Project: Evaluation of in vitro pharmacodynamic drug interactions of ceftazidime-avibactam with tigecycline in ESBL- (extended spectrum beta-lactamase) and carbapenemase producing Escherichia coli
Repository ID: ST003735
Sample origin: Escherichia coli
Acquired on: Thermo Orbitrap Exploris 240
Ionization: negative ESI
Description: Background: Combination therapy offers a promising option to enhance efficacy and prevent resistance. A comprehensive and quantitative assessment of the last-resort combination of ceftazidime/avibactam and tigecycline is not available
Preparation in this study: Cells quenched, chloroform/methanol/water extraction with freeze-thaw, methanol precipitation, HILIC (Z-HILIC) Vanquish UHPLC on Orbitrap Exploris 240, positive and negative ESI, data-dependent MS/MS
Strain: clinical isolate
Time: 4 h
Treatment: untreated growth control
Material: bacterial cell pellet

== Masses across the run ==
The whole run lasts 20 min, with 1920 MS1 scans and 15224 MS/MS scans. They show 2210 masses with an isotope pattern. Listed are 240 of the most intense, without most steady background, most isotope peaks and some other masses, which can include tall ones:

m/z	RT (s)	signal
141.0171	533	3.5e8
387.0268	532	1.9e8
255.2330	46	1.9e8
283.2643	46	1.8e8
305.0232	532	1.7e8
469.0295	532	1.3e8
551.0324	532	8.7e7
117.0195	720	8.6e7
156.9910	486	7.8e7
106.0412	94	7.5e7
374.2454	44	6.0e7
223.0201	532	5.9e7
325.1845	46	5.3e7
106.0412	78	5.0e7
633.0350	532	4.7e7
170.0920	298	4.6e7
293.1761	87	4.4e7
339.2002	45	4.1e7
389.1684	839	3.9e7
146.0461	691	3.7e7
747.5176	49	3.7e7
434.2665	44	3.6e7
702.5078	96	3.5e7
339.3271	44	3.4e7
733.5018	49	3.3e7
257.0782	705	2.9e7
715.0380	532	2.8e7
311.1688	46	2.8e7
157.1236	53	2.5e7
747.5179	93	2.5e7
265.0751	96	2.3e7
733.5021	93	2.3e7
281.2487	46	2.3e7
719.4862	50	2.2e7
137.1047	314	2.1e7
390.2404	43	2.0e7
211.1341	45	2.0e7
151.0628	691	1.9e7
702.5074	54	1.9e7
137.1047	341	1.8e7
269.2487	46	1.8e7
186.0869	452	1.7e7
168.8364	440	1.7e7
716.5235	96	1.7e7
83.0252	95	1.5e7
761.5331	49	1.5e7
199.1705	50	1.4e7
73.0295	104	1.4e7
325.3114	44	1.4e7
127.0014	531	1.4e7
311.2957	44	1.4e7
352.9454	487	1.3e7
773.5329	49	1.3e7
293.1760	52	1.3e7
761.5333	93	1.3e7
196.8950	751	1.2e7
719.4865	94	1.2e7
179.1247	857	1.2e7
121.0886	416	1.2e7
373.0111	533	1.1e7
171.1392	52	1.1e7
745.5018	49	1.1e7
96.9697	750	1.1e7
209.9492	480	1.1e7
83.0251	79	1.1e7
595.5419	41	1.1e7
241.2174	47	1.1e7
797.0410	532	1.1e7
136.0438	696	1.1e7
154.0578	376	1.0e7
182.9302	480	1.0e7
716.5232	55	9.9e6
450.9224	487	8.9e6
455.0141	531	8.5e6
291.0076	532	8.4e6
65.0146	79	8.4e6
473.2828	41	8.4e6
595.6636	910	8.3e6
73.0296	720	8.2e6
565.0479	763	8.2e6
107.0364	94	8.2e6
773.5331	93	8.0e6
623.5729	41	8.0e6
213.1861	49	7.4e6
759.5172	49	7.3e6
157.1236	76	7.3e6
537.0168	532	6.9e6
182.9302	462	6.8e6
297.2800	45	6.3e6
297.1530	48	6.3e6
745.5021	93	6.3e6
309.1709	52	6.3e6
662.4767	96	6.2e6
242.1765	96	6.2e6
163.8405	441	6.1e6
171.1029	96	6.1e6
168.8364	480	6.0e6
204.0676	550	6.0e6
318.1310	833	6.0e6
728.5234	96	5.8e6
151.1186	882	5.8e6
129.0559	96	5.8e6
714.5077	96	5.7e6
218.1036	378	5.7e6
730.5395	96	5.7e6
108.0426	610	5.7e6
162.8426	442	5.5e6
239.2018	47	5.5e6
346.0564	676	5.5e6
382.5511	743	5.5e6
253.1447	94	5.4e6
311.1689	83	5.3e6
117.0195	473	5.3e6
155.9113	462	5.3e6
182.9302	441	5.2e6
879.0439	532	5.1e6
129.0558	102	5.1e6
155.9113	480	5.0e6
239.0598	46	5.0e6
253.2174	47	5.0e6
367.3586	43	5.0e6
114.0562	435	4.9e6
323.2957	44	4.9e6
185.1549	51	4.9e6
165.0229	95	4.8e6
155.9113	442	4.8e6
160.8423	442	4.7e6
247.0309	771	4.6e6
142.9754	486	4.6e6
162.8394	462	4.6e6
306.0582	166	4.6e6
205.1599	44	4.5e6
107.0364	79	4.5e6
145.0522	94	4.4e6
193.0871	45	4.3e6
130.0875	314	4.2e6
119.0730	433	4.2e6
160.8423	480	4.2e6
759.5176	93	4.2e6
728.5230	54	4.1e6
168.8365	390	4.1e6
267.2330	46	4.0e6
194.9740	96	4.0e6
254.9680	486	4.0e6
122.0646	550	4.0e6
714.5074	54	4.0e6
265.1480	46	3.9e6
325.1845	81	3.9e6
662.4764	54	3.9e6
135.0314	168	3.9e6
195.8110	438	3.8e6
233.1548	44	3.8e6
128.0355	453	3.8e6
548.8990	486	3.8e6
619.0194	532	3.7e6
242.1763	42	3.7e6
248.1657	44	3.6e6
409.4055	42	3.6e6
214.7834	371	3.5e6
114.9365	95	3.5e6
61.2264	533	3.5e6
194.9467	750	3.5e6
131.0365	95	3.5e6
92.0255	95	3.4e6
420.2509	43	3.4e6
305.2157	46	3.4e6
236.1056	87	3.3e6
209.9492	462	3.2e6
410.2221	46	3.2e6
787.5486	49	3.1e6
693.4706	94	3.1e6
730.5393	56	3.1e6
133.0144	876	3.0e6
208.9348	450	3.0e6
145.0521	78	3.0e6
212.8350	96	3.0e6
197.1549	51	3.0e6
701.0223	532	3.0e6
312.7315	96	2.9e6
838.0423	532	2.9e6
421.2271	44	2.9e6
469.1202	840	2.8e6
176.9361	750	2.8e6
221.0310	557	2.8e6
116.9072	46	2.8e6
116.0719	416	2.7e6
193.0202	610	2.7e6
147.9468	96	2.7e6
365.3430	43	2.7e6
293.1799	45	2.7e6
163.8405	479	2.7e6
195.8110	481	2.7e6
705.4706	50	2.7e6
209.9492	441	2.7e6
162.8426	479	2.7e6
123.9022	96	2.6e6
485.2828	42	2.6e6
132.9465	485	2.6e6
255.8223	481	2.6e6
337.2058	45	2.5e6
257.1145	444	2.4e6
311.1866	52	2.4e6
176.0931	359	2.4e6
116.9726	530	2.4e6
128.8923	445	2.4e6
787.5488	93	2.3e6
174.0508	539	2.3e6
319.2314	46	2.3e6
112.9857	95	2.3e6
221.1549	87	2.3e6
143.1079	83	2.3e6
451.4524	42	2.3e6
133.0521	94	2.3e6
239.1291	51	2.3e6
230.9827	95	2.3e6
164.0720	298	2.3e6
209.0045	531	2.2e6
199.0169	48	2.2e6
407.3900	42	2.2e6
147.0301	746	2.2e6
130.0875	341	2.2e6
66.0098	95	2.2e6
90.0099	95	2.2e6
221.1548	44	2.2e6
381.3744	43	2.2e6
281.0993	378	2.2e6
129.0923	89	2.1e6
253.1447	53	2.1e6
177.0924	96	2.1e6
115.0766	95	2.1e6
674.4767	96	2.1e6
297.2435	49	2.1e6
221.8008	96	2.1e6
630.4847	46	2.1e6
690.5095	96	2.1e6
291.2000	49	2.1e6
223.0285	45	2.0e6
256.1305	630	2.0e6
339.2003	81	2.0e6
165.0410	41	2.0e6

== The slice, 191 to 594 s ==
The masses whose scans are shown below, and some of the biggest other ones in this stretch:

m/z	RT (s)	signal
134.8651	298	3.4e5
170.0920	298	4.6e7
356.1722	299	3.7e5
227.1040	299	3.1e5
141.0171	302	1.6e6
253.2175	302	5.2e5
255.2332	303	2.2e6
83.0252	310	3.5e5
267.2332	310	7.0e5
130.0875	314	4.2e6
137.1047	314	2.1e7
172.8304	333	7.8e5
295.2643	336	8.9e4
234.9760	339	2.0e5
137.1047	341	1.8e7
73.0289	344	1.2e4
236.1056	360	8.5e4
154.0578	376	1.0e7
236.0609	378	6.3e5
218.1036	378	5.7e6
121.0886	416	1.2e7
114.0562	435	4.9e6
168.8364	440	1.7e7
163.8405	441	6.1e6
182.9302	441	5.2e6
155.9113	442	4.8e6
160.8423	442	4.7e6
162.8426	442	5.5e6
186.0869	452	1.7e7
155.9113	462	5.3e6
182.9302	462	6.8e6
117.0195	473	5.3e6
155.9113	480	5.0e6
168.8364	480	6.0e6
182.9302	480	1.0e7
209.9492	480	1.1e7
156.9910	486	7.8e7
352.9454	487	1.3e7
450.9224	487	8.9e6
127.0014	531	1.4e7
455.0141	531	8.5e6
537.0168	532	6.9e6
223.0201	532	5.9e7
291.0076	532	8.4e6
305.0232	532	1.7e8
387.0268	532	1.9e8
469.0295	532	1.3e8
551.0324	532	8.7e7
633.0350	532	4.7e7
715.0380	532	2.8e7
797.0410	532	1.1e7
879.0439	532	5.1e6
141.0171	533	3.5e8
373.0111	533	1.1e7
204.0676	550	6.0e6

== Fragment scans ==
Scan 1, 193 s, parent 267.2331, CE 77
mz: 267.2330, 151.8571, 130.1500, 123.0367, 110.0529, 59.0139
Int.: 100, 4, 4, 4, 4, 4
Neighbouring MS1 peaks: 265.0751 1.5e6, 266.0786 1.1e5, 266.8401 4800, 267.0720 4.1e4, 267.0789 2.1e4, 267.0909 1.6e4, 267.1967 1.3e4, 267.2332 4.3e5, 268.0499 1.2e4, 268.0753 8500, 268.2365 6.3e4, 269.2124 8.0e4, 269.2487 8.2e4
Tentative composition C17H31O2-.

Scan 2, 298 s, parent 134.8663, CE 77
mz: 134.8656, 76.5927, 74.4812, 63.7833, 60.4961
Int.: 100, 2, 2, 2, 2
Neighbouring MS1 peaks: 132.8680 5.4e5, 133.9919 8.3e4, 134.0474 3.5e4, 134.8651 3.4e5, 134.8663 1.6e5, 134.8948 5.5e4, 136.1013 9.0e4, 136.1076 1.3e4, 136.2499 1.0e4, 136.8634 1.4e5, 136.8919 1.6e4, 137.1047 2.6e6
Reads as inorganic or metal-containing ion. A better scan would help confirm this.

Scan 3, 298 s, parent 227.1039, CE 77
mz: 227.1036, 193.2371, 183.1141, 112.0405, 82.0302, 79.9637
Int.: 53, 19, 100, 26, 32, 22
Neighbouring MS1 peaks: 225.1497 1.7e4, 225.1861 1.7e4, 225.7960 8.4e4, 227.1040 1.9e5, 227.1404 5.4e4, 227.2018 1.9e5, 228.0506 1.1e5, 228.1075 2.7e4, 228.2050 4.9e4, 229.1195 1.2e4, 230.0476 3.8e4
Ion C10H15N2O4-, likely [M-H]- of C10H16N2O4; structure open. The spectrum may be mixed.
Possible structures for C10H16N2O4 [M-H]- (probability):
Pyroglutamylvaline, CC(C)C(NC(=O)C1CCC(=O)N1)C(=O)O 0.15
CCC(NC=O)C(=O)N1CCCC1C(=O)O (in silico) 0.10
none of these 0.75

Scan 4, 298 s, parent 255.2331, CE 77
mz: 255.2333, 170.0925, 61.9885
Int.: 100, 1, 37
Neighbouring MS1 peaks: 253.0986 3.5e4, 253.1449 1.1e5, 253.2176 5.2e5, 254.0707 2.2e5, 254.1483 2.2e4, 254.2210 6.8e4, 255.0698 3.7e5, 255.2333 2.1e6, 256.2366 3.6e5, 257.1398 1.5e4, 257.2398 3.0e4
Tentative composition C16H31O2-.

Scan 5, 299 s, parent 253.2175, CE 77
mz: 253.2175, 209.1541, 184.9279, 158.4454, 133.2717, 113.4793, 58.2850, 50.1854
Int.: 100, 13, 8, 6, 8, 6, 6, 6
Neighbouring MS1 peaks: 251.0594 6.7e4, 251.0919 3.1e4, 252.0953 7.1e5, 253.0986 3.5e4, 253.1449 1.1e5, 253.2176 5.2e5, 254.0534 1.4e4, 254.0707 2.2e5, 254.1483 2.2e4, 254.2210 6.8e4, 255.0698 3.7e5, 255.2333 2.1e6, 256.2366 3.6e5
Composition C16H29O2-; not identified further. A better scan would help confirm this.

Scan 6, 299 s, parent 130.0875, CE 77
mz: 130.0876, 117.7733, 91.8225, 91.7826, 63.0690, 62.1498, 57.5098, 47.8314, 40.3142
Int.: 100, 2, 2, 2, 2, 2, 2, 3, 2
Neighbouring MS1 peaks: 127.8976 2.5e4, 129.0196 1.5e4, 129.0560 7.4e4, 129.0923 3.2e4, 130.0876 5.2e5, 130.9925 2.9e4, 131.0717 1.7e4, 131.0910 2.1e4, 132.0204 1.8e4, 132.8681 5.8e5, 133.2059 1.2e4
Composition C6H12NO2-; not identified further. A better scan would help confirm this.

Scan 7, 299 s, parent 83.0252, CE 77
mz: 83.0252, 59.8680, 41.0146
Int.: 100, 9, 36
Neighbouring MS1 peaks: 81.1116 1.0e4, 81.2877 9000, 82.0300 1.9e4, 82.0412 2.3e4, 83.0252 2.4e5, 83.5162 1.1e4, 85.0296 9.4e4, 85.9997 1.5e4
Composition C3H3N2O-; not identified further. A better scan would help confirm this.
Possible structures for C3H4N2O [M-H]- (probability):
1,3-Dihydroimidazol-2-one, O=c1[nH]cc[nH]1 0.26
Cyanoacetamide, N#CCC(N)=O 0.06
4H-1,3-oxazol-5-imine, N=C1CN=CO1 0.05
none of these 0.63

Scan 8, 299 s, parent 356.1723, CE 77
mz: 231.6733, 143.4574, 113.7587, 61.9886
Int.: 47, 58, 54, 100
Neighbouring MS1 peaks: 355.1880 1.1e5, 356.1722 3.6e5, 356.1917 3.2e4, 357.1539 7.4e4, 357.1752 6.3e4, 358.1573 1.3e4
Tentative composition C17H26NO7-. A better scan would help confirm this. Much of the strong signal is not assigned to this ion.

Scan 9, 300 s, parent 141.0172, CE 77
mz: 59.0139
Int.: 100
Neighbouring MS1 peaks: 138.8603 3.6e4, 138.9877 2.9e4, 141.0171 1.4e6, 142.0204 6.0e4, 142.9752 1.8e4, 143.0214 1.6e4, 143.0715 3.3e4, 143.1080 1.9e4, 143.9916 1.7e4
Tentative composition C4H6NaO4-. Another ion of the same compound would help confirm this.

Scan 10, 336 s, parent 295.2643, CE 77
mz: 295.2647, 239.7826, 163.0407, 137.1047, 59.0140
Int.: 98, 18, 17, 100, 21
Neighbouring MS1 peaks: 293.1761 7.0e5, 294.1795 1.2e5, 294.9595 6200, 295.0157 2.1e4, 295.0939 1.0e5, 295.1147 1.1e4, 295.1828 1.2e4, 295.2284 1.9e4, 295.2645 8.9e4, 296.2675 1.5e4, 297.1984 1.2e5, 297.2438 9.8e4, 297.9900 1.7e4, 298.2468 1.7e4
Composition C19H35O2-; not identified further. A better scan would help confirm this. The spectrum may be mixed.

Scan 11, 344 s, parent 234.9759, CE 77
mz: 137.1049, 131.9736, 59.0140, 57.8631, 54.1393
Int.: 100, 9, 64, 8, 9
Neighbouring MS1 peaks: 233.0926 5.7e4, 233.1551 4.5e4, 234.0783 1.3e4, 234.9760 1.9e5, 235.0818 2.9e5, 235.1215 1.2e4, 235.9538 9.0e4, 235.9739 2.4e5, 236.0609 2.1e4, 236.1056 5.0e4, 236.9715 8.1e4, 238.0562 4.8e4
Reads as inorganic or metal-containing ion. A better scan would help confirm this. The spectrum may be mixed.

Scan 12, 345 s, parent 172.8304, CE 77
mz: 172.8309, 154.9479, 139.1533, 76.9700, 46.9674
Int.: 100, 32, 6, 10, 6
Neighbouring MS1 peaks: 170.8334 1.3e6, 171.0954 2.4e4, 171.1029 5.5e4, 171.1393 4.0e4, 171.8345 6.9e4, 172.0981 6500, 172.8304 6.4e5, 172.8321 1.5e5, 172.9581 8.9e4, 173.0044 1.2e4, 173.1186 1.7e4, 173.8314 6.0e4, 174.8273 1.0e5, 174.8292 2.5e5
Reads as inorganic or metal-containing ion.

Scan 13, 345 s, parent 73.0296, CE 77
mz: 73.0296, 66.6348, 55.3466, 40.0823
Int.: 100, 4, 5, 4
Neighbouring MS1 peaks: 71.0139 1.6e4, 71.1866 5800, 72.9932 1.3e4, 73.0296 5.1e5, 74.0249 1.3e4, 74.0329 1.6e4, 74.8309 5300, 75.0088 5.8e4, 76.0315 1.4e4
Tentative composition C3H5O2-. A better scan would help confirm this.

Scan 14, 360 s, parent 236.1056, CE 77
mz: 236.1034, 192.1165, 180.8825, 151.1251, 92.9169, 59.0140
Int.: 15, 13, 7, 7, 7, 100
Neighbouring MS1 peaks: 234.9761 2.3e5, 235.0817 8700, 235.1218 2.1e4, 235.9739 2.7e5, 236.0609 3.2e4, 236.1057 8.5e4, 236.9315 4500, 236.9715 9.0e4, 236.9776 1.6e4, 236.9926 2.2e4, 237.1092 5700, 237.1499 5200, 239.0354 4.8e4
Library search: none. No confident formula. The spectrum may be mixed.

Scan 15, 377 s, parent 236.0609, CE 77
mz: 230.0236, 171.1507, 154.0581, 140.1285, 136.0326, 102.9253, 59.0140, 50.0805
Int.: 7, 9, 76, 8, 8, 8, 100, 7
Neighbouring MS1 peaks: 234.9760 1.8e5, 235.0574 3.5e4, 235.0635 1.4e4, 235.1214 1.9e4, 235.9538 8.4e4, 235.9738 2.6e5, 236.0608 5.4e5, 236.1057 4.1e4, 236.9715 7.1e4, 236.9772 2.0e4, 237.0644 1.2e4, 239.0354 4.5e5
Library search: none. No confident formula.

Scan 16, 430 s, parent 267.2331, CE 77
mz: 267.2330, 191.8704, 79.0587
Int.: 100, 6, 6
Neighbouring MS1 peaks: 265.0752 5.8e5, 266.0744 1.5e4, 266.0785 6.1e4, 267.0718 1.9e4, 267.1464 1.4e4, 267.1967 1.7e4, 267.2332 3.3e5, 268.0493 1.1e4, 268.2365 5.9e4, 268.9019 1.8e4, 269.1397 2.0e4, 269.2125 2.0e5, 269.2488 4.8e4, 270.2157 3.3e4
Tentative composition C17H31O2-. A better scan would help confirm this.

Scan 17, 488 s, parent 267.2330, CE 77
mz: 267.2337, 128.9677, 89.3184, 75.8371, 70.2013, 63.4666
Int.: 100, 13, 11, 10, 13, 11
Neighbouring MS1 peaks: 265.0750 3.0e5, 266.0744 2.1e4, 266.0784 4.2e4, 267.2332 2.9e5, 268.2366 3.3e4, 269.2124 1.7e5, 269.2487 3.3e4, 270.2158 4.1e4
Composition C17H31O2-; not identified further. A better scan would help confirm this.

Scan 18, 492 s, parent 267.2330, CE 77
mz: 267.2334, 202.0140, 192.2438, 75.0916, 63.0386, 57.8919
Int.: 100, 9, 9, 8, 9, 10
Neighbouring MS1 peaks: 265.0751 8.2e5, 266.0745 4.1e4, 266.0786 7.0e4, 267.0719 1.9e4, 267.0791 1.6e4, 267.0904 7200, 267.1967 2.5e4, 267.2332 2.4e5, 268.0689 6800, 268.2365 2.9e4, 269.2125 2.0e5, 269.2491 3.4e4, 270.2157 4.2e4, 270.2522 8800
Tentative composition C17H31O2-.

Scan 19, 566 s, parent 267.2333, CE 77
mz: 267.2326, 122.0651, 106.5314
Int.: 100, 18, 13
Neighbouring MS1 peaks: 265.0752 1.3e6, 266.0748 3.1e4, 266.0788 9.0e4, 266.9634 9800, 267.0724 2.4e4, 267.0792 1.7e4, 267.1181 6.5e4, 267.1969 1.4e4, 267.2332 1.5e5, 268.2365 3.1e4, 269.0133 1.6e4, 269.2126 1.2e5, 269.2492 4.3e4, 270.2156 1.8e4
Tentative composition C17H31O2-. A better scan would help confirm this.

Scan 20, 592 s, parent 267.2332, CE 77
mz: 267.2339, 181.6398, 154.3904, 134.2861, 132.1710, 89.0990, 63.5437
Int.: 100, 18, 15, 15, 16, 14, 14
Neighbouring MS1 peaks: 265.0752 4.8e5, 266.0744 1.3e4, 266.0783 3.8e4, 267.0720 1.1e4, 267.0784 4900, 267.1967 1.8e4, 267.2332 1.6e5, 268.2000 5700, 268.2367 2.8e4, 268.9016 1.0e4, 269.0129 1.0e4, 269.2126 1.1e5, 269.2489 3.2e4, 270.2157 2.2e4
Tentative composition C17H31O2-. A better scan would help confirm this.

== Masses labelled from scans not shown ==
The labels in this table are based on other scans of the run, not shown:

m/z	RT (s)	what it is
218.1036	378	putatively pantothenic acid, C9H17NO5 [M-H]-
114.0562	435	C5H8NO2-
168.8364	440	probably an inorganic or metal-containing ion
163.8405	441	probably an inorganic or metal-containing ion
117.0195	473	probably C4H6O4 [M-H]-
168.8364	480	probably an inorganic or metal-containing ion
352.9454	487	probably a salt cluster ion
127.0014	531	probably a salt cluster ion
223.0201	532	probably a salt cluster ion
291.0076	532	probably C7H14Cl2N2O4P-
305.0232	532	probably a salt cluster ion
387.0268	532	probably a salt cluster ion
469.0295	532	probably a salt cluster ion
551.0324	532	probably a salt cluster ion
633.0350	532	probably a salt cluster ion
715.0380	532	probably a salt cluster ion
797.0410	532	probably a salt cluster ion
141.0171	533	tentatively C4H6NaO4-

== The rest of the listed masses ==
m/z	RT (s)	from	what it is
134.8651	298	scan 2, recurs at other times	probably an inorganic or metal-containing ion (perhaps background, or a peak's tail)
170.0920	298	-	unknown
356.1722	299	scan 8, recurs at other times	tentatively C17H26NO7- (the spectrum may be mixed) (perhaps background, or a peak's tail)
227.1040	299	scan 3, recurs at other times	probably C10H16N2O4 [M-H]- (the spectrum may be mixed) (perhaps background, or a peak's tail)
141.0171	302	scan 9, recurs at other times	tentatively C4H6NaO4- (perhaps background, or a peak's tail)
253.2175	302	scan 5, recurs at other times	probably C16H29O2- (perhaps background, or a peak's tail)
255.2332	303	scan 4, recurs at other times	tentatively C16H31O2- (perhaps background, or a peak's tail)
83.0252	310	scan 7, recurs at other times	probably C3H3N2O- (perhaps background, or a peak's tail)
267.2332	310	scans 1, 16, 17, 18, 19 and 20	tentatively C17H31O2-
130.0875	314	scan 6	probably C6H12NO2-
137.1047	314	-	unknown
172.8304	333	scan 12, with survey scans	probably an isotope peak of 170.8335
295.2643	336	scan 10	probably C19H35O2- (the spectrum may be mixed)
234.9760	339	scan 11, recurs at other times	probably an inorganic or metal-containing ion (perhaps background, or a peak's tail)
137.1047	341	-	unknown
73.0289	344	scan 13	tentatively C3H5O2-
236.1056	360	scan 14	unknown
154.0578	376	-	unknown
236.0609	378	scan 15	unknown
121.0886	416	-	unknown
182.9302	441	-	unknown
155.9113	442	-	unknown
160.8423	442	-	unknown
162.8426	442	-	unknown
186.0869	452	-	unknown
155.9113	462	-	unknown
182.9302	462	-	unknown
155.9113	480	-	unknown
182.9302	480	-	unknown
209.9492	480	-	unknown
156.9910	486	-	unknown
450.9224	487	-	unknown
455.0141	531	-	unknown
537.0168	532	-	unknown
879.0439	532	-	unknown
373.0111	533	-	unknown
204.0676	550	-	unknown